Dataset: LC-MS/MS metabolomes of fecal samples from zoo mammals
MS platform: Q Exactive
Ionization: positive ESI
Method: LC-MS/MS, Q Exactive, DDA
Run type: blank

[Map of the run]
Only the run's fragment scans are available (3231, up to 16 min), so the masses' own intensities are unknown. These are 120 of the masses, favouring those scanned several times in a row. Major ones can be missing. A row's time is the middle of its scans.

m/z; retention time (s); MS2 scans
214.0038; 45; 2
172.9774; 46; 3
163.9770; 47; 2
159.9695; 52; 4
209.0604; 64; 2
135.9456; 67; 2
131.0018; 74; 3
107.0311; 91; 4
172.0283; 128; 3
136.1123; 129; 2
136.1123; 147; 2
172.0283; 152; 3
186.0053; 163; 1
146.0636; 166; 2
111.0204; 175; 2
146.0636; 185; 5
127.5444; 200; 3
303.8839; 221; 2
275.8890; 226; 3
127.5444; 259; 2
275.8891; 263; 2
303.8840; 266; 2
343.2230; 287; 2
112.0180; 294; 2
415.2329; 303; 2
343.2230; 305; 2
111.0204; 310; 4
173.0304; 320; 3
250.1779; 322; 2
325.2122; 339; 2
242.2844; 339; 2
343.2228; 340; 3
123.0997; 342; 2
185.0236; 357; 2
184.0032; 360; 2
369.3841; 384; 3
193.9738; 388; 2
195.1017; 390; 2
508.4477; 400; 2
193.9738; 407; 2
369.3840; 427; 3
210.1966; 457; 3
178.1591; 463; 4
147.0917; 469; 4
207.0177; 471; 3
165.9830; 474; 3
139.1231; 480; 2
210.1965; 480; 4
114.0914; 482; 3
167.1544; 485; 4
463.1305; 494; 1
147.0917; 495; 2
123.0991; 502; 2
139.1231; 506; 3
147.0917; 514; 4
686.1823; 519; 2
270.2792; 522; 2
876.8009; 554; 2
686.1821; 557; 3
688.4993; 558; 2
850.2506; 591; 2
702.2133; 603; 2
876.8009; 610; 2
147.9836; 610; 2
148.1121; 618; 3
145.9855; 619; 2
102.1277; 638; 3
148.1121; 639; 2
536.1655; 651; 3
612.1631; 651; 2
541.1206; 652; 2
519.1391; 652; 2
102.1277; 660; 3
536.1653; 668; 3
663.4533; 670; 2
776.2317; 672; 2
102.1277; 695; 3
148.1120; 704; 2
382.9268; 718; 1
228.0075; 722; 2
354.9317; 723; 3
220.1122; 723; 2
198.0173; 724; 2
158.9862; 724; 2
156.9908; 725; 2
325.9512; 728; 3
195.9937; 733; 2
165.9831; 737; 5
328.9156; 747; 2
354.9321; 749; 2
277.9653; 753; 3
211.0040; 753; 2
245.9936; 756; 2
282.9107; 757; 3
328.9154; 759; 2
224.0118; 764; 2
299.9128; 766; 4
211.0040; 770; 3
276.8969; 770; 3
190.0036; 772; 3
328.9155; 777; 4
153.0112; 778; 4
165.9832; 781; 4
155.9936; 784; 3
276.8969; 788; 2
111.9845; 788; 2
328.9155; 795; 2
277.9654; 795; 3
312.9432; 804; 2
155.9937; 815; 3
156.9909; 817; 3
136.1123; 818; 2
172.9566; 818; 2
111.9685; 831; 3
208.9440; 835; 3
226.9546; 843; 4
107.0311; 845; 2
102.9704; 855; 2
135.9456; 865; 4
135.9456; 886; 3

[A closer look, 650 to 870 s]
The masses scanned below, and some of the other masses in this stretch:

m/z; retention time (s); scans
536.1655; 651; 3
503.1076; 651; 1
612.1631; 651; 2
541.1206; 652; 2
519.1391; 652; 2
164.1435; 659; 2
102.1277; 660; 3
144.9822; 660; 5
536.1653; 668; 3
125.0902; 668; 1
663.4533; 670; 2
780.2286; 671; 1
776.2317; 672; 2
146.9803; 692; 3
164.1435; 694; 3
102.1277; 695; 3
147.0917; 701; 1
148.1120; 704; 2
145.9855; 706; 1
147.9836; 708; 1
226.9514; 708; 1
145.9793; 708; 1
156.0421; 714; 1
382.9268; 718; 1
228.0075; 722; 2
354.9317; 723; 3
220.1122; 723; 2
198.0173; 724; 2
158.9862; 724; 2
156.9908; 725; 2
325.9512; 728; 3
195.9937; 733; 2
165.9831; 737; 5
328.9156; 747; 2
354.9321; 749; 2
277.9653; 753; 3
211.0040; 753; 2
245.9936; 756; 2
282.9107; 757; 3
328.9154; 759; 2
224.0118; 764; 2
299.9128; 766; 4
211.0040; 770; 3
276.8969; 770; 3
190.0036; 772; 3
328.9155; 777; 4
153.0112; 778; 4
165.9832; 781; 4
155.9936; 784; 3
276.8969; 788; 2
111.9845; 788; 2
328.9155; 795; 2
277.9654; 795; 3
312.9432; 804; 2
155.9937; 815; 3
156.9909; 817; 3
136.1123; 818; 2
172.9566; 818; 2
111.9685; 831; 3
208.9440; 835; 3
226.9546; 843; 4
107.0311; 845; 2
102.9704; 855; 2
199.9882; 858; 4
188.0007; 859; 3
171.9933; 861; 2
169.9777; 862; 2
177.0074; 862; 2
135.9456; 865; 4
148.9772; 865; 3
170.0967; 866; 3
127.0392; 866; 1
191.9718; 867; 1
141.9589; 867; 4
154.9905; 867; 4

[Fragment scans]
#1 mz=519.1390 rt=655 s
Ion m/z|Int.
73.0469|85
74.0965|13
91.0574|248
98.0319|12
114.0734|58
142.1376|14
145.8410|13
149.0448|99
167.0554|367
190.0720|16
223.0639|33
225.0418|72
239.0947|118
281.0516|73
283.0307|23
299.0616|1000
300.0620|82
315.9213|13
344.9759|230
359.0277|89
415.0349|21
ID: Likely siloxane background ion.

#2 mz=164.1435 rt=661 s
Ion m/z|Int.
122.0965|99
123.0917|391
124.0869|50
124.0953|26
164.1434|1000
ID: Best ion formula, uncertain: C11H18N+. A better scan would help confirm this.

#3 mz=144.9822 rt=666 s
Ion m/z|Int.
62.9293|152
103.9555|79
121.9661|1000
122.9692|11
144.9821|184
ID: Likely inorganic or metal-containing ion.

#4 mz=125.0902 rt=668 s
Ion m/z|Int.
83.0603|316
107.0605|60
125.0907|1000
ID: Best ion formula, uncertain: C6H10N3+. The selected precursor is its M+1 isotope peak.

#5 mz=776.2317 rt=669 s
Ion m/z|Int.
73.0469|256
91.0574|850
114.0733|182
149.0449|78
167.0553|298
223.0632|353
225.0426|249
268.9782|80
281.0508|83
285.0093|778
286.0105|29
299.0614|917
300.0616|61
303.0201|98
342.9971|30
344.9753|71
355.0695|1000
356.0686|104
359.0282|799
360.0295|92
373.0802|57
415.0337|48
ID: Likely siloxane background ion.

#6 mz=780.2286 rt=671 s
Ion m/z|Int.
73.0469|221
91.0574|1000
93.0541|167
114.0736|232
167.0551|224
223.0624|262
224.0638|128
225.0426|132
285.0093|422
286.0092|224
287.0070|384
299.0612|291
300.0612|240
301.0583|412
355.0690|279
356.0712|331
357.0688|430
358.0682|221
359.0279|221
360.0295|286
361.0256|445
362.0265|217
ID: No annotation.

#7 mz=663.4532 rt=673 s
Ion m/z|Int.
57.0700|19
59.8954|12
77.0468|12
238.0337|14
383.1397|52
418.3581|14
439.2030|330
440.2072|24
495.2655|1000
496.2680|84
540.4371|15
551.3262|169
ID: Likely Tris(2,4-di-tert-butylphenyl)phosphate, CC(C)(C)c1ccc(OP(=O)(Oc2ccc(C(C)(C)C)cc2C(C)(C)C)Oc2ccc(C(C)(C)C)cc2C(C)(C)C)c(C(C)(C)C)c1 (C42H63O4P, [M+H]+).
Structure candidates for C42H63O4P [M+H]+, most likely first:
Tris(2,4-di-tert-butylphenyl)phosphate, CC(C)(C)c1ccc(OP(=O)(Oc2ccc(C(C)(C)C)cc2C(C)(C)C)Oc2ccc(C(C)(C)C)cc2C(C)(C)C)c(C(C)(C)C)c1 0.81
none of these 0.19
Peaks:
551.3262 C34H48O4P+
495.2655 C30H40O4P+
439.2030 C26H32O4P+
383.1397 C22H24O4P+

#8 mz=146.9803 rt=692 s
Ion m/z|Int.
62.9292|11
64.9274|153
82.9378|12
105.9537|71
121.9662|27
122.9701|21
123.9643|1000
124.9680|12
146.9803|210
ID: Probably not a sample metabolite as such: magnesium adduct ion, MgC2H4N2O2Cl+.

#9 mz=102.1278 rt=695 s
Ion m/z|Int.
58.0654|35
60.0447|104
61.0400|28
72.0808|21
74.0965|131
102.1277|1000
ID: Likely Triethylamine, CCN(CC)CC (C6H15N, [M+H]+). Likely class: Organonitrogen compounds.
Structure candidates for C6H15N [M+H]+, most likely first:
Triethylamine, CCN(CC)CC 0.82
none of these 0.18
Peaks:
102.1277 precursor
74.0965 C4H12N+
72.0808 C4H10N+
58.0654 C3H8N+

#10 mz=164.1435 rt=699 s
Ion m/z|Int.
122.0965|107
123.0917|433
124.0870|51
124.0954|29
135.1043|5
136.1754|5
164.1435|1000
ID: Best ion formula, uncertain: C11H18N+. A better scan would help confirm this.

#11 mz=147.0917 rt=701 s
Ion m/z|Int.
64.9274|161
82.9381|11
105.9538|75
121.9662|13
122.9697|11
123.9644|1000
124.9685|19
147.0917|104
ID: Likely inorganic or metal-containing ion.

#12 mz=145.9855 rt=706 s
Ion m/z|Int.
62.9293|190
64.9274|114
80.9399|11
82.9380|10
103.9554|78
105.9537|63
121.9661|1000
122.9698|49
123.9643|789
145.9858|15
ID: Likely inorganic or metal-containing ion.

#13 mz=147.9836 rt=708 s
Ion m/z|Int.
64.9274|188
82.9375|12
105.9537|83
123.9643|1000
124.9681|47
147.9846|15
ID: Likely inorganic or metal-containing ion.

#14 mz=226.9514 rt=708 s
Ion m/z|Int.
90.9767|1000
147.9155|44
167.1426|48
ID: Likely salt cluster ion. A better scan would help confirm this.

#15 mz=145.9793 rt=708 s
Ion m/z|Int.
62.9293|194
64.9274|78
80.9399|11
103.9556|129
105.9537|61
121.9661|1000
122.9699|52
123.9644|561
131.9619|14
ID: Likely inorganic or metal-containing ion.

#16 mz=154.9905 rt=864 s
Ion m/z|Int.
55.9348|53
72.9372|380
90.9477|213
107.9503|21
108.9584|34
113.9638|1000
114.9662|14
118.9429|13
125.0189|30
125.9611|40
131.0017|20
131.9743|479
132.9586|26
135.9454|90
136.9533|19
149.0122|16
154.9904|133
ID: Likely inorganic or metal-containing ion.

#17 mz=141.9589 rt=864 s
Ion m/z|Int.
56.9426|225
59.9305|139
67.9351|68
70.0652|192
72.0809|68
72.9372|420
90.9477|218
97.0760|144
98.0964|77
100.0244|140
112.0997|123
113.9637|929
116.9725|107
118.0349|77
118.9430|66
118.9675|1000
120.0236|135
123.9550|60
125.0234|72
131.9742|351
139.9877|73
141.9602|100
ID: Likely inorganic or metal-containing ion.

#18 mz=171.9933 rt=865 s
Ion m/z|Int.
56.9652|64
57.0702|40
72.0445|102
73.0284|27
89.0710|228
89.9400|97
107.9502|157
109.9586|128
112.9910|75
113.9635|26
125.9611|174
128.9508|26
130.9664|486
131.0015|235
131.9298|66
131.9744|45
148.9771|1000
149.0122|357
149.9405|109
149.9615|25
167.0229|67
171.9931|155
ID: Likely inorganic or metal-containing ion.

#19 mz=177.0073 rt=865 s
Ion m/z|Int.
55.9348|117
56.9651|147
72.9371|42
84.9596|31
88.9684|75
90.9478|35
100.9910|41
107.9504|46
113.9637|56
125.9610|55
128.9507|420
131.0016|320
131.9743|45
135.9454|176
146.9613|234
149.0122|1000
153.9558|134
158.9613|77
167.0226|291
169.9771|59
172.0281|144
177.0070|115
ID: Likely metal adduct ion.

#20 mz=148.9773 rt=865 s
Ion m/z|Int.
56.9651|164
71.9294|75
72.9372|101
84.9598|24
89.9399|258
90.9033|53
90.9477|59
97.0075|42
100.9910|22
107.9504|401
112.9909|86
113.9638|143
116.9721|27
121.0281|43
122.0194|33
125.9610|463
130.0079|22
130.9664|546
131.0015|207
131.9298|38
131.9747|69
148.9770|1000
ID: Likely inorganic or metal-containing ion.

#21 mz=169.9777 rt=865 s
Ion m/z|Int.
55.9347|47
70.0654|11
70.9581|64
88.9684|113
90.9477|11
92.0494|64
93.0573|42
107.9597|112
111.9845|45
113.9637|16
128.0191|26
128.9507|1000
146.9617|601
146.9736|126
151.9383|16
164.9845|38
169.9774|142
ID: Likely inorganic or metal-containing ion.

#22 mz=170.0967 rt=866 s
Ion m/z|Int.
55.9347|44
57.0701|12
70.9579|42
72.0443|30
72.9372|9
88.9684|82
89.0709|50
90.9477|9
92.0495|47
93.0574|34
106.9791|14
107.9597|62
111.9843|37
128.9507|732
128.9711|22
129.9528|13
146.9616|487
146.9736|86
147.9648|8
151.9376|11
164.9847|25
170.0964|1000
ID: Best ion formula, uncertain: C12H12N+. Much of the strong signal is not assigned to this ion.

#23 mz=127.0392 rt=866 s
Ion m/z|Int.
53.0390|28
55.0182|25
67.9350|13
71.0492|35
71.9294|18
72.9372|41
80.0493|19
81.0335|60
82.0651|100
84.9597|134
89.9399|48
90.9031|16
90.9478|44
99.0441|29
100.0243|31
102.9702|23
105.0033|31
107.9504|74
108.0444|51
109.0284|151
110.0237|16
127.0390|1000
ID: Best ion formula, uncertain: C6H7O3+.

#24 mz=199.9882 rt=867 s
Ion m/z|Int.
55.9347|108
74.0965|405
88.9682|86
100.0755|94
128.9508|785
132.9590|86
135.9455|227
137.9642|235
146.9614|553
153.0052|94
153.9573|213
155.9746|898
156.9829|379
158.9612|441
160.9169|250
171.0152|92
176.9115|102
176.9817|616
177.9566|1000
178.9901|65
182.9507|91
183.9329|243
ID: Likely inorganic or metal-containing ion.

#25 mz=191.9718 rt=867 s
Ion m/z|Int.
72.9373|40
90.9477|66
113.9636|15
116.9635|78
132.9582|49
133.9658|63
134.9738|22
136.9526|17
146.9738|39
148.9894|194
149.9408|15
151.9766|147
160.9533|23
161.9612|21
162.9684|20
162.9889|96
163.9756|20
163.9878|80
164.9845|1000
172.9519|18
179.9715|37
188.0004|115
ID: Likely inorganic or metal-containing ion.

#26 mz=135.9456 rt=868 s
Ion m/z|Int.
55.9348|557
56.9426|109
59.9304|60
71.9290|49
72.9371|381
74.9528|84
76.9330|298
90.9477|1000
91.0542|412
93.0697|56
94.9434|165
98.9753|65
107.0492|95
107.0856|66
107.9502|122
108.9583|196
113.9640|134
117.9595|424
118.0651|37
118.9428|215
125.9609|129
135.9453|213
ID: Likely inorganic or metal-containing ion.

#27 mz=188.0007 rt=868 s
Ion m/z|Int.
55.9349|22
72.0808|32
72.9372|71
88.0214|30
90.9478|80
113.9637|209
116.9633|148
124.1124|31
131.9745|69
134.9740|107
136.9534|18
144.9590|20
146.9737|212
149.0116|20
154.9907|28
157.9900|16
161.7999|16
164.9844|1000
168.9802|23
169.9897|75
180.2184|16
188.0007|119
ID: Likely inorganic or metal-containing ion.

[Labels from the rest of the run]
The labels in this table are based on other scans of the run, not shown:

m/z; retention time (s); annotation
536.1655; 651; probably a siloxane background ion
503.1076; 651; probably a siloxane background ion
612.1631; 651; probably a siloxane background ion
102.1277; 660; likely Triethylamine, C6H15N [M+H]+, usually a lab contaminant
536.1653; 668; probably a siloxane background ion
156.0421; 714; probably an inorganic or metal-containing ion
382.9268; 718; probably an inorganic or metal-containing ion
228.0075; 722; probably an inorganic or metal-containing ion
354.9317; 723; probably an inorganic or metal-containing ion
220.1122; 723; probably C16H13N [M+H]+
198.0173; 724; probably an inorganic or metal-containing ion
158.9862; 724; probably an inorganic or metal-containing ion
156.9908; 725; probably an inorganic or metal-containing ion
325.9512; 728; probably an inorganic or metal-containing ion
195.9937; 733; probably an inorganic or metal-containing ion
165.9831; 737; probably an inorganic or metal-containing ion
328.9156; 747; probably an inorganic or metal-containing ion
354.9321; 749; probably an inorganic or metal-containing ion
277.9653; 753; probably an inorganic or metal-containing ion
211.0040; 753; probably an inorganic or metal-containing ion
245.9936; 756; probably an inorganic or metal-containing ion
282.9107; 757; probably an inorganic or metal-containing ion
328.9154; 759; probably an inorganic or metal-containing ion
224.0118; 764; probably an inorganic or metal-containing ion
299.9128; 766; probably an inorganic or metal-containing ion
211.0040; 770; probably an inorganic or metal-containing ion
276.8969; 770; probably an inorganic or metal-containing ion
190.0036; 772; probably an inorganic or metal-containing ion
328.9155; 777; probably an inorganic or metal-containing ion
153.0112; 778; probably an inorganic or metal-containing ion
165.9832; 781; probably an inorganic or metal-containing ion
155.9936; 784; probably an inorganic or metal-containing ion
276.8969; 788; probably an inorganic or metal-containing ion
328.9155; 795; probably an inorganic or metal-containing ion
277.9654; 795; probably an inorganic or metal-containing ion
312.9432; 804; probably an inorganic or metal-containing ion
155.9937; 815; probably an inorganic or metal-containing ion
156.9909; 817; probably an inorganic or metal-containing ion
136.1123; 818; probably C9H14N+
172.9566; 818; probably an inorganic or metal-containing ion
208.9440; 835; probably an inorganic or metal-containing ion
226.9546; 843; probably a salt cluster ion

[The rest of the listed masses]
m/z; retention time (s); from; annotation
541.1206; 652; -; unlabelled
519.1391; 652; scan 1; probably a siloxane background ion
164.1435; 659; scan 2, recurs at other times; tentatively C11H18N+ (perhaps background, or a peak's tail)
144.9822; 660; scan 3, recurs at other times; probably an inorganic or metal-containing ion (perhaps background, or a peak's tail)
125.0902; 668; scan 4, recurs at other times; perhaps an isotope peak of C6H10N3+ (perhaps background, or a peak's tail)
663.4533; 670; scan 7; likely Tris(2,4-di-tert-butylphenyl)phosphate, C42H63O4P [M+H]+, usually a lab contaminant
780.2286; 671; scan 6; unlabelled
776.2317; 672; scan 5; probably a siloxane background ion
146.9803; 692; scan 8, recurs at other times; probably a magnesium adduct ion (perhaps background, or a peak's tail)
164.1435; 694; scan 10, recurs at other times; tentatively C11H18N+ (perhaps background, or a peak's tail)
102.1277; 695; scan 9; likely Triethylamine, C6H15N [M+H]+, usually a lab contaminant
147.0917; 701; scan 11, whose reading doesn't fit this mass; unlabelled
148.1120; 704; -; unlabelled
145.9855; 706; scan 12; probably an inorganic or metal-containing ion
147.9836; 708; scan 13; probably an inorganic or metal-containing ion
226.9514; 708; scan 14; probably a salt cluster ion
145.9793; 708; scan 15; probably an inorganic or metal-containing ion
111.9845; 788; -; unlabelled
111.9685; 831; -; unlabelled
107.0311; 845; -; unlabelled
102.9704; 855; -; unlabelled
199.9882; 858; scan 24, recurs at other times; probably an inorganic or metal-containing ion (perhaps background, or a peak's tail)
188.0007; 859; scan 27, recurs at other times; probably an inorganic or metal-containing ion (perhaps background, or a peak's tail)
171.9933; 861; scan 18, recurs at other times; probably an inorganic or metal-containing ion (perhaps background, or a peak's tail)
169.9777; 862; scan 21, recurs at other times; probably an inorganic or metal-containing ion (perhaps background, or a peak's tail)
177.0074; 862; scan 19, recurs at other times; probably a metal adduct ion (perhaps background, or a peak's tail)
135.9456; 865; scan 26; probably an inorganic or metal-containing ion
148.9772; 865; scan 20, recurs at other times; probably an inorganic or metal-containing ion (perhaps background, or a peak's tail)
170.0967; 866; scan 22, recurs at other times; tentatively C12H12N+ (the spectrum may be mixed) (perhaps background, or a peak's tail)
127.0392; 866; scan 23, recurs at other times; tentatively C6H7O3+ (perhaps background, or a peak's tail)
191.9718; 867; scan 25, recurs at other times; probably an inorganic or metal-containing ion (perhaps background, or a peak's tail)
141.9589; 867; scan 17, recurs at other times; probably an inorganic or metal-containing ion (perhaps background, or a peak's tail)
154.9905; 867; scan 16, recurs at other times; probably an inorganic or metal-containing ion (perhaps background, or a peak's tail)